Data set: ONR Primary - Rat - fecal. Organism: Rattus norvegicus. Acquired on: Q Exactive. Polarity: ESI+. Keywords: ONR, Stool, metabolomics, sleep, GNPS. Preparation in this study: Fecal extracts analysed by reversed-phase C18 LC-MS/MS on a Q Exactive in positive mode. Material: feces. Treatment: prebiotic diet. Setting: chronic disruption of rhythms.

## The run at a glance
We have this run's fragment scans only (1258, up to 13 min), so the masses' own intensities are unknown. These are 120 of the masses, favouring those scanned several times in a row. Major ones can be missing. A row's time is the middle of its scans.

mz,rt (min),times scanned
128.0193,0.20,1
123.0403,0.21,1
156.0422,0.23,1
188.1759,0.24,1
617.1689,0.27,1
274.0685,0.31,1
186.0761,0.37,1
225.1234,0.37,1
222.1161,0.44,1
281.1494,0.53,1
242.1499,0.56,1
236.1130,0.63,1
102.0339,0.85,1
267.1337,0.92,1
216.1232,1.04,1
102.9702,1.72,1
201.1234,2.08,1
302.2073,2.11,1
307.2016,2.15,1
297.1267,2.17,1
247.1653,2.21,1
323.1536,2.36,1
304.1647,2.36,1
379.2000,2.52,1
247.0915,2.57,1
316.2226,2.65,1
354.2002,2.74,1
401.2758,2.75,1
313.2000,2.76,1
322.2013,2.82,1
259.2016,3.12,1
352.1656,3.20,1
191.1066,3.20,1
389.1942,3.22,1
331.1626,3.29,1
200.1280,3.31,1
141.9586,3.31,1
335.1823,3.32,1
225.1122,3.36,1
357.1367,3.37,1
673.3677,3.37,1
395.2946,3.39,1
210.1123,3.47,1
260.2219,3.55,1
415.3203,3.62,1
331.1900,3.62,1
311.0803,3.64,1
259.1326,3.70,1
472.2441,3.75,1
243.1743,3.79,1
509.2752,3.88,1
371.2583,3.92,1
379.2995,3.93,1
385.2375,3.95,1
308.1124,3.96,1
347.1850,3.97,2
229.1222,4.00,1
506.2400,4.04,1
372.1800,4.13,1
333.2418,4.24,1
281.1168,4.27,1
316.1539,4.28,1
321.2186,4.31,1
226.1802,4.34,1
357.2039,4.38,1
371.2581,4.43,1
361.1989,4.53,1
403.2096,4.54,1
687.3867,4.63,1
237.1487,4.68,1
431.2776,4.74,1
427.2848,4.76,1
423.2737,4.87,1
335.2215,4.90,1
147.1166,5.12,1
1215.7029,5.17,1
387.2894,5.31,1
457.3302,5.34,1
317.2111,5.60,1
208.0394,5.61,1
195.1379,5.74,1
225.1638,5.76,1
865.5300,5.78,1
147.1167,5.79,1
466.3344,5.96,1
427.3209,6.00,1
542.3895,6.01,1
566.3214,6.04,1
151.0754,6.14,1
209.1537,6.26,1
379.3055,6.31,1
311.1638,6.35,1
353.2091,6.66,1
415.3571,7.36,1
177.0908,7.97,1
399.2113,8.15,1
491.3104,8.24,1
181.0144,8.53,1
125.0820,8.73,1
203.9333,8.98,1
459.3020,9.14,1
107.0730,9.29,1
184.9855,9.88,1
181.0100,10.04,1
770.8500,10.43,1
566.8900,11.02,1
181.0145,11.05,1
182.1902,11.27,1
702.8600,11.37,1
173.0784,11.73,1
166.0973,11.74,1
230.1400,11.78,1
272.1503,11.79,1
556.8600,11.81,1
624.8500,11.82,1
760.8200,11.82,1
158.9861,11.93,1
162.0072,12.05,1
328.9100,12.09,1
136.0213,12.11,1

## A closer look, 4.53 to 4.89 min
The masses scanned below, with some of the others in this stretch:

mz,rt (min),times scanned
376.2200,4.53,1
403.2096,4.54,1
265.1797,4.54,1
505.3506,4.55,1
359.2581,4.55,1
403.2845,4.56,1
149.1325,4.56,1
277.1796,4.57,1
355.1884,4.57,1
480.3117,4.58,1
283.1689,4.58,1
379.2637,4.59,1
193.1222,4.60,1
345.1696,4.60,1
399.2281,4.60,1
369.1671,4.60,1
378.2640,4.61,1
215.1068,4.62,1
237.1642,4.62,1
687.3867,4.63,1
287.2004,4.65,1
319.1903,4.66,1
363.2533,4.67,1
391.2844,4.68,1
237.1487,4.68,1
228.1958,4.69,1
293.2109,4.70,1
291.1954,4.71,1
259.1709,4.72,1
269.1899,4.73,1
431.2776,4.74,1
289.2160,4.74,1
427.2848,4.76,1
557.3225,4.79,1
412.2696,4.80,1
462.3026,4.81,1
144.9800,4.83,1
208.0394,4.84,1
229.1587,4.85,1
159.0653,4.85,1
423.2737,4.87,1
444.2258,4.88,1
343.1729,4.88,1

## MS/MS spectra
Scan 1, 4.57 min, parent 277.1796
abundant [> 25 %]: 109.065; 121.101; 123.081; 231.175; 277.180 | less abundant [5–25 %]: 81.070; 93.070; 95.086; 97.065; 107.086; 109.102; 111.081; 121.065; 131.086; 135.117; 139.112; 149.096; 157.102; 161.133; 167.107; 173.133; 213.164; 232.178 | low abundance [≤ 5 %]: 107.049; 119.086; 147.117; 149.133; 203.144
Ion C17H25O3+, likely [M+H]+ of C17H24O3; structure open.
Ranked candidates for C17H24O3 [M+H]+:
- 13-Keto-8(14)-Podocarpen-18-oic acid, CC1(C(=O)O)CCCC2(C)C3CCC(=O)C=C3CCC12 41%
- CC1(C(=O)O)CCC2C(CCC3=CC(=O)CCC32C)C1 4%
- CC(C)=C1CC(C)(C(=O)O)C23CCCC12CC(=O)CC3 3%
- something else 52%
Annotated peaks:
- 81.070 = C6H9+
- 93.070 = C7H9+
- 95.086 = C7H11+
- 97.065 = C6H9O+
- 107.049 = C7H7O+
- 107.086 = C8H11+
- 109.065 = C7H9O+
- 109.102 = C8H13+
- 111.081 = C7H11O+
- 119.086 = C9H11+
- 121.065 = C8H9O+
- 121.101 = C9H13+
- 123.081 = C8H11O+
- 131.086 = C10H11+
- 135.117 = C10H15+
- 139.112 = C9H15O+
- 147.117 = C11H15+
- 149.096 = C10H13O+
- 149.133 = C11H17+
- 157.102 = C12H13+
- 161.133 = C12H17+
- 167.107 = C10H15O2+
- 173.133 = C13H17+
- 203.144 = C14H19O+ (C3H6O2 lost)
- 213.164 = C16H21+ (CH2O2 + H2O lost)
- 231.175 = C16H23O+ (CH2O2 lost)
- 277.180 = precursor

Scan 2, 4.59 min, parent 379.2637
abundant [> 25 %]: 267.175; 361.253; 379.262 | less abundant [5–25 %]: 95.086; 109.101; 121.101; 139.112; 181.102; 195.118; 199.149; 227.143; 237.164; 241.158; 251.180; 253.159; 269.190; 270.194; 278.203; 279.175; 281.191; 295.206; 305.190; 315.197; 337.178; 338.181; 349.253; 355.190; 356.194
The ion is best explained as C26H35O2+.
Annotated peaks:
- 95.086 = C7H11+
- 109.101 = C8H13+
- 121.101 = C9H13+
- 139.112 = C9H15O+
- 181.102 = C14H13+
- 195.118 = C15H15+
- 199.149 = C15H19+
- 227.143 = C16H19O+
- 237.164 = C18H21+
- 241.158 = C17H21O+
- 251.180 = C19H23+
- 253.159 = C18H21O+
- 267.175 = C19H23O+
- 269.190 = C19H25O+
- 278.203 = C21H26+•
- 279.175 = C20H23O+
- 281.191 = C20H25O+ (C6H10O lost)
- 295.206 = C21H27O+ (C5H8O lost)
- 305.190 = C22H25O+ (C4H10O lost)
- 349.253 = C25H33O+ (CH2O lost)
- 361.253 = C26H33O+ (H2O lost)
- 379.262 = precursor

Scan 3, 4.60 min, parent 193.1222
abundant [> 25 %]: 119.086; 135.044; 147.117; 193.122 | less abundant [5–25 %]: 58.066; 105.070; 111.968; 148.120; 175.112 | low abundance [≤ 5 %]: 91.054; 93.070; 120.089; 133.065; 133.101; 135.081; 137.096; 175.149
Ion C12H17O2+, likely [M+H]+ of C12H16O2; structure open.
Annotated peaks:
- 91.054 = C7H7+
- 93.070 = C7H9+
- 105.070 = C8H9+ (C4H8O2 lost)
- 119.086 = C9H11+ (C3H6O2 lost)
- 133.101 = C10H13+ (C2H4O2 lost)
- 135.044 = C8H7O2+ (C4H10 lost)
- 147.117 = C11H15+ (CH2O2 lost)
- 175.112 = C12H15O+ (H2O lost)
- 193.122 = precursor

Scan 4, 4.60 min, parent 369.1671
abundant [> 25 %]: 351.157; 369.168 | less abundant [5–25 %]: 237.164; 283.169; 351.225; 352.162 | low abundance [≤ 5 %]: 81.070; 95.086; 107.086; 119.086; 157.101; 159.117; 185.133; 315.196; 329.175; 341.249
Ion C20H26NaO5+, likely [M+Na]+ of C20H26O5; structure open.
Annotated peaks:
- 237.164 = C18H21+
- 283.169 = C19H23O2+ (CH3NaO3 lost)
- 351.157 = C20H24NaO4+ (H2O lost)
- 369.168 = precursor

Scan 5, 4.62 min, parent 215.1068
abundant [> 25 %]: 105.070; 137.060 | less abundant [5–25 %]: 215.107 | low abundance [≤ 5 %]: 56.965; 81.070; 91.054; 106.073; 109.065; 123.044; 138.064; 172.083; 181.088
Composition C14H15O2+; not identified further.
Annotated peaks:
- 91.054 = C7H7+
- 105.070 = C8H9+
- 109.065 = C7H9O+
- 137.060 = C8H9O2+ (C6H6 lost)
- 215.107 = precursor

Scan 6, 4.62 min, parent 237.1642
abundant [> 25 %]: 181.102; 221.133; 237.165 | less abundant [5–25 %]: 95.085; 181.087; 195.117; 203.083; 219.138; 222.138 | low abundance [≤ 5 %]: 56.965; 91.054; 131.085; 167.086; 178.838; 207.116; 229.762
Composition C18H21+; not identified further.
Annotated peaks:
- 91.054 = C7H7+
- 95.085 = C7H11+
- 131.085 = C10H11+
- 167.086 = C13H11+ (C5H10 lost)
- 181.102 = C14H13+ (C4H8 lost)
- 195.117 = C15H15+ (C3H6 lost)
- 221.133 = C17H17+ (CH4 lost)
- 237.165 = precursor

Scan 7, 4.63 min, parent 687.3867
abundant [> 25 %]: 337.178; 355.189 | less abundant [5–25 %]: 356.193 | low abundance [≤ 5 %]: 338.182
Composition C40H56NaO8+; not identified further.
Annotated peaks:
- 337.178 = C20H26NaO3+
- 355.189 = C20H28NaO4+

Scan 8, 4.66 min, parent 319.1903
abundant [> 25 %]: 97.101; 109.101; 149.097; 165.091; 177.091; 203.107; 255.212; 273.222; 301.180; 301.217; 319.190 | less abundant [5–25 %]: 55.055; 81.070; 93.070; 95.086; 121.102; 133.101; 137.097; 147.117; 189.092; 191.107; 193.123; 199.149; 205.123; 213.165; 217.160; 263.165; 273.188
Composition C19H27O4+; not identified further.
Annotated peaks:
- 55.055 = C4H7+
- 81.070 = C6H9+
- 93.070 = C7H9+
- 95.086 = C7H11+
- 97.101 = C7H13+
- 109.101 = C8H13+
- 121.102 = C9H13+
- 133.101 = C10H13+
- 137.097 = C9H13O+
- 147.117 = C11H15+
- 149.097 = C10H13O+
- 165.091 = C10H13O2+
- 177.091 = C11H13O2+
- 189.092 = C12H13O2+
- 191.107 = C12H15O2+
- 193.123 = C12H17O2+
- 199.149 = C15H19+
- 203.107 = C13H15O2+
- 205.123 = C13H17O2+
- 213.165 = C16H21+
- 217.160 = C15H21O+
- 263.165 = C16H23O3+ (C3H4O lost)
- 301.180 = C19H25O3+ (H2O lost)
- 319.190 = precursor

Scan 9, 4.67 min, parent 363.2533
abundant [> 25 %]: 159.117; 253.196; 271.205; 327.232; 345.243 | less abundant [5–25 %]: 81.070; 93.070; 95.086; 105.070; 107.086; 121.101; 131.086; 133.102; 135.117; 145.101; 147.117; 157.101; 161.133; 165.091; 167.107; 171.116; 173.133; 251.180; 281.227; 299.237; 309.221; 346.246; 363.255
Ion C22H35O4+, likely [M+H]+ of C22H34O4; structure open. Class: Steroids and steroid derivatives.
Ranked candidates:
- Dinorhyocholic acid, CC(C(=O)O)C1CCC2C3C(O)C(O)C4CC(O)CCC4(C)C3CCC12C as [M+H-H2O]+ 12%
- CC1C(=O)OC2CC3C4CCC5CC(O)C(O)CC5(C)C4CCC3(C)C21 as [M+H]+ 9%
- CC(C(=O)O)C1CCC2C3CCC4CC(O)CCC4(C)C3C(=O)CC12C as [M+H]+ 8%
- Dinoravicholic acid, CC(C(=O)O)C1C(O)CC2C3C(O)CC4CC(O)CCC4(C)C3CCC21C as [M+H-H2O]+ 7%
- something else 64%
Annotated peaks:
- 81.070 = C6H9+
- 93.070 = C7H9+
- 95.086 = C7H11+
- 105.070 = C8H9+
- 107.086 = C8H11+
- 121.101 = C9H13+
- 131.086 = C10H11+
- 133.102 = C10H13+
- 135.117 = C10H15+
- 145.101 = C11H13+
- 147.117 = C11H15+
- 157.101 = C12H13+
- 159.117 = C12H15+
- 161.133 = C12H17+
- 165.091 = C10H13O2+
- 167.107 = C10H15O2+
- 171.116 = C13H15+
- 173.133 = C13H17+
- 251.180 = C19H23+
- 253.196 = C19H25+
- 271.205 = C19H27O+ (C3H8O3 lost)
- 281.227 = C21H29+
- 299.237 = C21H31O+ (CH2O2 + H2O lost)
- 309.221 = C22H29O+ (3 H2O lost)
- 327.232 = C22H31O2+ (2 H2O lost)
- 345.243 = C22H33O3+ (H2O lost)
- 363.255 = precursor

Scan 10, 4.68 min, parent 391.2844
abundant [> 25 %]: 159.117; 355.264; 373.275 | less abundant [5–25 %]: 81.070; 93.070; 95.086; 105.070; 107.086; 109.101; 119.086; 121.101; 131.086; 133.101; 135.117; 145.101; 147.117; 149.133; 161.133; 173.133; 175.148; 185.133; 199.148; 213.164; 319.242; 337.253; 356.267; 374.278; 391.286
Ion C24H39O4+, likely [M+H]+ of C24H38O4; structure open. Class: Steroids and steroid derivatives.
Ranked candidates for C24H38O4 [M+H]+:
- CC(CCC(=O)O)C1CCC2C3CC(=O)C4CC(O)CCC4(C)C3CCC12C 9%
- 3beta,7beta-Dihydroxychol-5-en-24-oic Acid, CC(CCC(=O)O)C1CCC2C3C(O)C=C4CC(O)CCC4(C)C3CCC12C 5%
- something else 86%
Annotated peaks:
- 81.070 = C6H9+
- 93.070 = C7H9+
- 95.086 = C7H11+
- 105.070 = C8H9+
- 107.086 = C8H11+
- 109.101 = C8H13+
- 119.086 = C9H11+
- 121.101 = C9H13+
- 131.086 = C10H11+
- 133.101 = C10H13+
- 135.117 = C10H15+
- 145.101 = C11H13+
- 147.117 = C11H15+
- 149.133 = C11H17+
- 159.117 = C12H15+
- 161.133 = C12H17+
- 173.133 = C13H17+
- 175.148 = C13H19+
- 185.133 = C14H17+
- 199.148 = C15H19+
- 213.164 = C16H21+
- 319.242 = C24H31+
- 337.253 = C24H33O+ (3 H2O lost)
- 355.264 = C24H35O2+ (2 H2O lost)
- 373.275 = C24H37O3+ (H2O lost)
- 391.286 = precursor

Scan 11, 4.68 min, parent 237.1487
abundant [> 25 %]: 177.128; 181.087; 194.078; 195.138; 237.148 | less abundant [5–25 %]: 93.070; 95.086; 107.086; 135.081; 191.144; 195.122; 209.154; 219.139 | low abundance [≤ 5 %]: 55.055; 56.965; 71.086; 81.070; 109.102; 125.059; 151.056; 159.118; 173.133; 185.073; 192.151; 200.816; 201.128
Composition C14H21O3+; not identified further. Possibly formed in the source.
Annotated peaks:
- 55.055 = C4H7+
- 71.086 = C5H11+
- 81.070 = C6H9+
- 93.070 = C7H9+
- 95.086 = C7H11+
- 107.086 = C8H11+
- 109.102 = C8H13+
- 125.059 = C7H9O2+
- 135.081 = C9H11O+
- 159.118 = C12H15+ (C2H6O3 lost)
- 173.133 = C13H17+ (CH2O2 + H2O lost)
- 177.128 = C12H17O+ (C2H4O2 lost)
- 181.087 = C10H13O3+ (C4H8 lost)
- 191.144 = C13H19O+ (CH2O2 lost)
- 192.151 = C13H20O+•
- 195.138 = C12H19O2+ (C2H2O lost)
- 201.128 = C14H17O+ (2 H2O lost)
- 209.154 = C13H21O2+ (CO lost)
- 219.139 = C14H19O2+ (H2O lost)
- 237.148 = precursor

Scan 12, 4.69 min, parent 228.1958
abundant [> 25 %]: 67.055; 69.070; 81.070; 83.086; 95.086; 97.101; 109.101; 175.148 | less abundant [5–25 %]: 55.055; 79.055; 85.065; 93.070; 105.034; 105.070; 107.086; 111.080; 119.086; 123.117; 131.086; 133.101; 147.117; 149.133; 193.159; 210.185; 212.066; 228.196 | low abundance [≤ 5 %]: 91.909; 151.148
Composition C13H26NO2+; not identified further. Class: Fatty Acyls.
Annotated peaks:
- 55.055 = C4H7+
- 67.055 = C5H7+
- 69.070 = C5H9+
- 79.055 = C6H7+
- 81.070 = C6H9+
- 83.086 = C6H11+
- 85.065 = C5H9O+
- 93.070 = C7H9+
- 95.086 = C7H11+
- 97.101 = C7H13+
- 105.070 = C8H9+
- 107.086 = C8H11+
- 109.101 = C8H13+
- 111.080 = C7H11O+
- 119.086 = C9H11+
- 123.117 = C9H15+
- 133.101 = C10H13+
- 147.117 = C11H15+
- 149.133 = C11H17+
- 151.148 = C11H19+ (C2H7NO2 lost)
- 175.148 = C13H19+ (2 H2O + NH3 lost)
- 193.159 = C13H21O+ (H2O + NH3 lost)
- 210.185 = C13H24NO+ (H2O lost)
- 228.196 = precursor

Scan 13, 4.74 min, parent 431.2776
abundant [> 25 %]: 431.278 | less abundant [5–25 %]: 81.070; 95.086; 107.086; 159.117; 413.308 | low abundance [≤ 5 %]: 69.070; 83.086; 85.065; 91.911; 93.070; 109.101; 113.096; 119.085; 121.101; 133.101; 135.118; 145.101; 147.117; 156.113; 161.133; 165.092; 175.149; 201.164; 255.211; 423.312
Ion C24H40NaO5+, likely [M+Na]+ of C24H40O5; structure open. Class: Steroids and steroid derivatives.
Annotated peaks:
- 69.070 = C5H9+
- 81.070 = C6H9+
- 83.086 = C6H11+
- 85.065 = C5H9O+
- 93.070 = C7H9+
- 95.086 = C7H11+
- 107.086 = C8H11+
- 109.101 = C8H13+
- 113.096 = C7H13O+
- 119.085 = C9H11+
- 121.101 = C9H13+
- 133.101 = C10H13+
- 135.118 = C10H15+
- 145.101 = C11H13+
- 147.117 = C11H15+
- 159.117 = C12H15+
- 161.133 = C12H17+
- 165.092 = C10H13O2+
- 175.149 = C13H19+
- 201.164 = C15H21+
- 255.211 = C19H27+
- 431.278 = precursor

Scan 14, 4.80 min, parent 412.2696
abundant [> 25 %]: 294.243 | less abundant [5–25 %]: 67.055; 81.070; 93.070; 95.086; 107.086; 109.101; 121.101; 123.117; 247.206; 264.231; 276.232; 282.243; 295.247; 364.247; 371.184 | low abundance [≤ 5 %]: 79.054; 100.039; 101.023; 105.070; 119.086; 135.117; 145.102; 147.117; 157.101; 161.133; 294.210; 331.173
Composition C22H38NO6+; not identified further.
Annotated peaks:
- 67.055 = C5H7+
- 81.070 = C6H9+
- 93.070 = C7H9+
- 95.086 = C7H11+
- 107.086 = C8H11+
- 109.101 = C8H13+
- 121.101 = C9H13+
- 123.117 = C9H15+
- 247.206 = C17H27O+
- 276.232 = C18H30NO+
- 282.243 = C17H32NO2+
- 294.243 = C18H32NO2+
- 364.247 = C21H34NO4+ (CH4O2 lost)

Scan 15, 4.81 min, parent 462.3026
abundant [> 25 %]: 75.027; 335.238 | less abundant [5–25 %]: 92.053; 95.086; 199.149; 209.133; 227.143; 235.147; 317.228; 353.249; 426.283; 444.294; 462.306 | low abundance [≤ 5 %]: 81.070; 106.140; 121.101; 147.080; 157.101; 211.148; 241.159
Tentatively CSCCNC(=O)CCC(C)C1CCC2C3C(=O)CC4CC(O)CCC4(C)C3CC(O)C12C (C27H45NO4S, [M+H-H2O]+).
Ranked candidates for C27H45NO4S [M+H-H2O]+:
- CSCCNC(=O)CCC(C)C1CCC2C3C(=O)CC4CC(O)CCC4(C)C3CC(O)C12C 58%
- something else 42%
Annotated peaks:
- 75.027 = C3H7S+
- 92.053 = C3H10NS+
- 95.086 = C7H11+
- 199.149 = C15H19+
- 209.133 = C16H17+
- 211.148 = C16H19+
- 227.143 = C16H19O+
- 241.159 = C17H21O+
- 317.228 = C24H29+
- 335.238 = C24H31O+
- 353.249 = C24H33O2+
- 426.283 = C27H40NOS+ (2 H2O lost)
- 444.294 = C27H42NO2S+ (H2O lost)
- 462.306 = precursor

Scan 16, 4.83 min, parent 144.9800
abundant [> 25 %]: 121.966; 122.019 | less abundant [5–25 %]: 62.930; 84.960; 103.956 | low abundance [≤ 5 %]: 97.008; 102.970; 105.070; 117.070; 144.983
Likely inorganic or metal-containing ion.

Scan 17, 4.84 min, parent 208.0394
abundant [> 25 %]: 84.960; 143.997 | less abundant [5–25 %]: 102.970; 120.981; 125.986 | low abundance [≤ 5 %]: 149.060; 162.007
Likely calcium adduct ion: CaC7H10N3O2+.

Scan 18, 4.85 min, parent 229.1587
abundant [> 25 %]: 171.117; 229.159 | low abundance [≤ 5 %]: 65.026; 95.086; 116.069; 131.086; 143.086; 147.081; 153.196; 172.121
Composition C16H21O+; not identified further.
Annotated peaks:
- 95.086 = C7H11+
- 131.086 = C10H11+ (C6H10O lost)
- 147.081 = C10H11O+ (C6H10 lost)
- 171.117 = C13H15+ (C3H6O lost)
- 229.159 = precursor

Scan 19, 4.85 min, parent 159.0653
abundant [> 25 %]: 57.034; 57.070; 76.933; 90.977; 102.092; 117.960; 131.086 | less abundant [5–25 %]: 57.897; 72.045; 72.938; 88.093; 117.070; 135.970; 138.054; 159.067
Best ion formula, uncertain: C7H11O4+. The call may need more than this one scan.

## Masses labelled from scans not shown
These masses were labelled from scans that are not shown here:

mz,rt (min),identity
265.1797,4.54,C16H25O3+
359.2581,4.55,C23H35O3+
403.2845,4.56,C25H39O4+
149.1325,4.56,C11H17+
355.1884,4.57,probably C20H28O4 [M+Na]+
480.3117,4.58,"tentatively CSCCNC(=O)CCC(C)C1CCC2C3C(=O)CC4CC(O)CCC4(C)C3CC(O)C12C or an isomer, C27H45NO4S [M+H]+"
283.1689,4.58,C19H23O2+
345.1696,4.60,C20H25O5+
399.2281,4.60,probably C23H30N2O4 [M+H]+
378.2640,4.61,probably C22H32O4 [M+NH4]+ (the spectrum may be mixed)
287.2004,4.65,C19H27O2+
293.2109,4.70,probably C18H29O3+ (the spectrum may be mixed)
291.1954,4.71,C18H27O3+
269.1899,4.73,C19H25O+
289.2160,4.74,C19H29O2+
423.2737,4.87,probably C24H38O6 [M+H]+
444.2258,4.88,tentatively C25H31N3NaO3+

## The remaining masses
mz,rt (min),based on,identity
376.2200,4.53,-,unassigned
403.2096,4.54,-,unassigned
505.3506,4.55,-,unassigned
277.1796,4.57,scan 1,probably C17H24O3 [M+H]+
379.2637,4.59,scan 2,C26H35O2+
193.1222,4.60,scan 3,probably C12H16O2 [M+H]+
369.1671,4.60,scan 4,probably C20H26O5 [M+Na]+
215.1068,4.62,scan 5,C14H15O2+
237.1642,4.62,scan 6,C18H21+
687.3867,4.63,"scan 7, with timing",probably [2M+Na]+ of the molecule that gives 355.1884 (C20H28O4)
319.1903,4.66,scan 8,C19H27O4+
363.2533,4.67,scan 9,probably C22H34O4 [M+H]+
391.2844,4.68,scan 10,probably C24H38O4 [M+H]+
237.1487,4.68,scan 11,C14H21O3+
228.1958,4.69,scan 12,C13H26NO2+
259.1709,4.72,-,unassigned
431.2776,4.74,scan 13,probably C24H40O5 [M+Na]+
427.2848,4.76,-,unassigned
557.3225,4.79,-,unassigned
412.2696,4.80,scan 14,C22H38NO6+
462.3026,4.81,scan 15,"tentatively CSCCNC(=O)CCC(C)C1CCC2C3C(=O)CC4CC(O)CCC4(C)C3CC(O)C12C, C27H45NO4S [M+H-H2O]+"
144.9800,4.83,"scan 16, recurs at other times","probably an inorganic or metal-containing ion (perhaps background, or a peak's tail)"
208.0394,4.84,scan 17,probably a calcium adduct ion
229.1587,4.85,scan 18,C16H21O+
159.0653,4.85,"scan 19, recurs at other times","tentatively C7H11O4+ (perhaps background, or a peak's tail)"
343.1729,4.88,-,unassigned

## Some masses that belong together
- At 4.57 min, 2 masses probably come from one molecule, C20H28O4: 355.1884 [M+Na]+ and 687.3867 [2M+Na]+.